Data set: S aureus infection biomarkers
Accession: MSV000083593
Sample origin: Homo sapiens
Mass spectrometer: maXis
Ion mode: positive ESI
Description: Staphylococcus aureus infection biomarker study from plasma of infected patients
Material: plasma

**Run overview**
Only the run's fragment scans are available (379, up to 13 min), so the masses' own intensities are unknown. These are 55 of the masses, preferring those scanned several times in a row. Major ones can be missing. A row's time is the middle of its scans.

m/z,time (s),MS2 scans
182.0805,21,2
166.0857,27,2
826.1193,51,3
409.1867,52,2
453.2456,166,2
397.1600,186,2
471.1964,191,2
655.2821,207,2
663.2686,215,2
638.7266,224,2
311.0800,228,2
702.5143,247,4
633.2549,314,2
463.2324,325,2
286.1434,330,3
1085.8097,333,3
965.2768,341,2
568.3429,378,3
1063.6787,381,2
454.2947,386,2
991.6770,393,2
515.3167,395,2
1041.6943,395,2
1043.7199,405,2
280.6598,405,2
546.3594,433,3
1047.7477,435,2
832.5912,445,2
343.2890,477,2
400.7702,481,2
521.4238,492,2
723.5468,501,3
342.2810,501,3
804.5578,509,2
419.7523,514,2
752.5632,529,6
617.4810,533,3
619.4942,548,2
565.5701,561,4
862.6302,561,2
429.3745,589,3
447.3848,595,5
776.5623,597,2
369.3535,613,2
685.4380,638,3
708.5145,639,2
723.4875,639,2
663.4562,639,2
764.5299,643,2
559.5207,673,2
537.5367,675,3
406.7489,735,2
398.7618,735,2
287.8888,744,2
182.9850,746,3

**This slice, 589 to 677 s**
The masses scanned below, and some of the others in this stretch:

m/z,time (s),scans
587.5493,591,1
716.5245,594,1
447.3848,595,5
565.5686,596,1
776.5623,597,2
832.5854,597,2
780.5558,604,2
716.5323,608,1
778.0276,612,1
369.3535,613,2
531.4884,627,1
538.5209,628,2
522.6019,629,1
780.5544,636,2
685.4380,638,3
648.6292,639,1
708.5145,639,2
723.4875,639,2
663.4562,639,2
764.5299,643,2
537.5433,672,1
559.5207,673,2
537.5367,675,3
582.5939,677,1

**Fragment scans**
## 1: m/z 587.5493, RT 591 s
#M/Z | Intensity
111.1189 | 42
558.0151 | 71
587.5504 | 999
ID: The ion is C36H72N2NaO2+. This ion alone may not settle the call.

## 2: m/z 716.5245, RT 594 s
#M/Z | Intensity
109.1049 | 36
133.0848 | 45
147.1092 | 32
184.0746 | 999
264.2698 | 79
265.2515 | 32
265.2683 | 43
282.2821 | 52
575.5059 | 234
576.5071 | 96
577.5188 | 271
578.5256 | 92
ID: Tentative composition C39H75NO8P+. A better scan would help confirm this. (p = 0.89).
Fragment ions:
577.5188 C37H69O4+
575.5059 C37H67O4+
282.2821 C18H36NO+
264.2698 C18H34N+

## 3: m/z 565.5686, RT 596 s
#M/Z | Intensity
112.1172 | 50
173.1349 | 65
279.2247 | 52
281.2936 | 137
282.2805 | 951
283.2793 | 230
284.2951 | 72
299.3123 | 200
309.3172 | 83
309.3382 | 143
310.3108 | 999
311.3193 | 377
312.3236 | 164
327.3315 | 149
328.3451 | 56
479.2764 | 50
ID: Likely N-[2-(hexadecanoylamino)ethyl]octadecanamide, CCCCCCCCCCCCCCCCCC(=O)NCCNC(=O)CCCCCCCCCCCCCCC or a close isomer (C36H72N2O2, [M+H]+). (p = 0.70).
Fragment ions:
310.3108 C20H40NO+
309.3172 C21H41O+
284.2951 C18H38NO+
282.2805 C18H36NO+
281.2936 C18H37N2+

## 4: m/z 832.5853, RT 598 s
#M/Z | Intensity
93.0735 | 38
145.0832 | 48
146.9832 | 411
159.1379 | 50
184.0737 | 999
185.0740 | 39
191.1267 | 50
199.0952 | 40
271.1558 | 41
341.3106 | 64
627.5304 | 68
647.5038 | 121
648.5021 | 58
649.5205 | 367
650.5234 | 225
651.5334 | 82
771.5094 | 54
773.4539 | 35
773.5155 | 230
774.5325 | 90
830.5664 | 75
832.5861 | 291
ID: Tentative composition C46H84NNaO8P+. (p = 0.61). Likely class: Glycerophospholipids.
Fragment ions:
832.5861 C46H84NNaO8P+ (precursor)
774.5325 C43H78NNaO7P+ (loss of C3H6O)
773.5155 C43H75NaO8P+ (loss of C3H9N)
191.1267 C9H19O4+
159.1379 C9H19O2+

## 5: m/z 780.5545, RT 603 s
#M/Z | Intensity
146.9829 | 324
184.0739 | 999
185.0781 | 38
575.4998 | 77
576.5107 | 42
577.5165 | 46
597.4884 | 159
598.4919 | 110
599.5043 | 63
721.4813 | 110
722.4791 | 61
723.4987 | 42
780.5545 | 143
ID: Tentative composition C42H80NNaO8P+. (p = 0.62).
Fragment ions:
723.4987 C39H73NaO8P+ (loss of C3H7N)
722.4791 C38H70NNaO8P+ (loss of C4H10)
721.4813 C39H71NaO8P+ (loss of C3H9N)

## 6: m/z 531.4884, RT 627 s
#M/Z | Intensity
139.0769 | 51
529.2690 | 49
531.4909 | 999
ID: Ion C32H64N2NaO2+, likely [M+Na]+ of C32H64N2O2; structure open. This ion alone may not settle the call. (p = 0.89).
Fragment ions:
531.4909 C32H64N2NaO2+ (precursor)
139.0769 C8H11O2+

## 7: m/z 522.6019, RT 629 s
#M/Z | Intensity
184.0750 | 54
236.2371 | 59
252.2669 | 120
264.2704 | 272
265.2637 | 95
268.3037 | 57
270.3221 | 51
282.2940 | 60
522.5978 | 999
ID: The ion is C36H76N+. A better scan would help confirm this.

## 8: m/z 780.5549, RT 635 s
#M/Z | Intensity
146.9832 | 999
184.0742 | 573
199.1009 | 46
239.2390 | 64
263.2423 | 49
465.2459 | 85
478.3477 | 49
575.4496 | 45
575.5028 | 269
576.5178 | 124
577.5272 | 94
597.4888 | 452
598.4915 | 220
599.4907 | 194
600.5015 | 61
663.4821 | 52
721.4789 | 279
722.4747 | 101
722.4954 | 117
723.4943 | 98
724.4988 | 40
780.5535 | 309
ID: Tentatively the lipid PC 36:5 (C44H78NO8P, [M+H]+). (p = 0.57).
Fragment ions:
780.5535 C44H79NO8P+ (precursor)
723.4943 C41H72O8P+ (loss of C3H7N)
722.4747 C40H69NO8P+ (loss of C4H10)
721.4789 C41H70O8P+ (loss of C3H9N)
600.5015 C38H66NO4+
575.5028 C37H67O4+
239.2390 C16H31O+
146.9832 C4H4O4P+

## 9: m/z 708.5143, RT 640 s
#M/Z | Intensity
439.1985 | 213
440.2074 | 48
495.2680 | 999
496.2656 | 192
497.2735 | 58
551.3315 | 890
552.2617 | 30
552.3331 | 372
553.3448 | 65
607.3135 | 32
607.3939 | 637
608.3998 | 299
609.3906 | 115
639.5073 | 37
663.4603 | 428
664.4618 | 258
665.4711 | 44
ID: Candidate ion formulas, none certain: C37H75NO9P+, score 0.12. Neutral losses: C2H7N to 663.4603.

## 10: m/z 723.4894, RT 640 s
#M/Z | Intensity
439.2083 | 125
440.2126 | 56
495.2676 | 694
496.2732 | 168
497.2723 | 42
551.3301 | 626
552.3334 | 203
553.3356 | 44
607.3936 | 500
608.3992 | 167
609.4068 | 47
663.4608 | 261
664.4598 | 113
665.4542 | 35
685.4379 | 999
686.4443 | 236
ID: Tentative composition C39H73NaO8P+. This ion alone may not settle the call. Some main peaks are unassigned, so the spectrum may be mixed.

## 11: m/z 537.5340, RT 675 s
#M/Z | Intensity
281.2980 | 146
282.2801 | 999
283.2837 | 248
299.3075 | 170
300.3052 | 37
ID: [M+H]+ of C34H68N2O2; a weak lead is N-[2-(hexadecanoylamino)ethyl]hexadecanamide, CCCCCCCCCCCCCCCC(=O)NCCNC(=O)CCCCCCCCCCCCCCC or something close to it. (p = 0.68). Likely class: Fatty Acyls.
Fragment ions:
299.3075 C18H39N2O+
282.2801 C18H36NO+
281.2980 C18H37N2+

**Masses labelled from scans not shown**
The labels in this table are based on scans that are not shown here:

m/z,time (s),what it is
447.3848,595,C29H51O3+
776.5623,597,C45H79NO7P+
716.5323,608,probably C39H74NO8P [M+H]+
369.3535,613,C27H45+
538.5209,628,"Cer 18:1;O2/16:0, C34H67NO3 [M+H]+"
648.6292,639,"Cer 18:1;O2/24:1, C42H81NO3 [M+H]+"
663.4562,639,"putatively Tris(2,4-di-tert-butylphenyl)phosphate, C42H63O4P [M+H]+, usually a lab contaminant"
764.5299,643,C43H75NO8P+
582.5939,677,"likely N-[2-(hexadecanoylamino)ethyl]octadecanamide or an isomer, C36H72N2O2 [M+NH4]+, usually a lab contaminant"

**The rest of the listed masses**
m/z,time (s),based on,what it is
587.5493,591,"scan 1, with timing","probably [M+Na]+ of the molecule that gives 565.5686 (likely N-[2-(hexadecanoylamino)ethyl]octadecanamide or an isomer), usually a lab contaminant"
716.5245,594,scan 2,tentatively C39H75NO8P+
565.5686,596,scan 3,"likely N-[2-(hexadecanoylamino)ethyl]octadecanamide or an isomer, C36H72N2O2 [M+H]+, usually a lab contaminant"
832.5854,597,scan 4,tentatively C46H84NNaO8P+
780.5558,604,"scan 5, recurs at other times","tentatively C42H80NNaO8P+ (perhaps background, or a peak's tail)"
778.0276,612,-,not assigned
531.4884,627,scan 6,probably C32H64N2O2 [M+Na]+
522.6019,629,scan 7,probably C36H76N+
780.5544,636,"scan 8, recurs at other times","tentatively PC 36:5, C44H78NO8P [M+H]+ (perhaps background, or a peak's tail)"
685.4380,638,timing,"probably [M+Na]+ of the molecule that gives 663.4562 (putatively Tris(2,4-di-tert-butylphenyl)phosphate), usually a lab contaminant"
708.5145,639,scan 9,not assigned
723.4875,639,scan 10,tentatively C39H73NaO8P+ (the spectrum may be mixed)
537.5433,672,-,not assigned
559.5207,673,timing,"probably [M+Na]+ of the molecule that gives 537.5367 (tentatively N-[2-(hexadecanoylamino)ethyl]hexadecanamide or an isomer), usually a lab contaminant"
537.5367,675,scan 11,"tentatively N-[2-(hexadecanoylamino)ethyl]hexadecanamide or an isomer, C34H68N2O2 [M+H]+, usually a lab contaminant"

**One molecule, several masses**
- At 596 s, 2 masses probably come from one molecule, likely N-[2-(hexadecanoylamino)ethyl]octadecanamide or an isomer (C36H72N2O2), usually a lab contaminant: 565.5686 [M+H]+ and 587.5493 [M+Na]+.
- At 639 s, 2 masses probably come from one molecule, putatively Tris(2,4-di-tert-butylphenyl)phosphate (C42H63O4P), usually a lab contaminant: 663.4562 [M+H]+ and 685.4380 [M+Na]+.
- At 675 s, 2 masses probably come from one molecule, tentatively N-[2-(hexadecanoylamino)ethyl]hexadecanamide or an isomer (C34H68N2O2), usually a lab contaminant: 537.5367 [M+H]+ and 559.5207 [M+Na]+.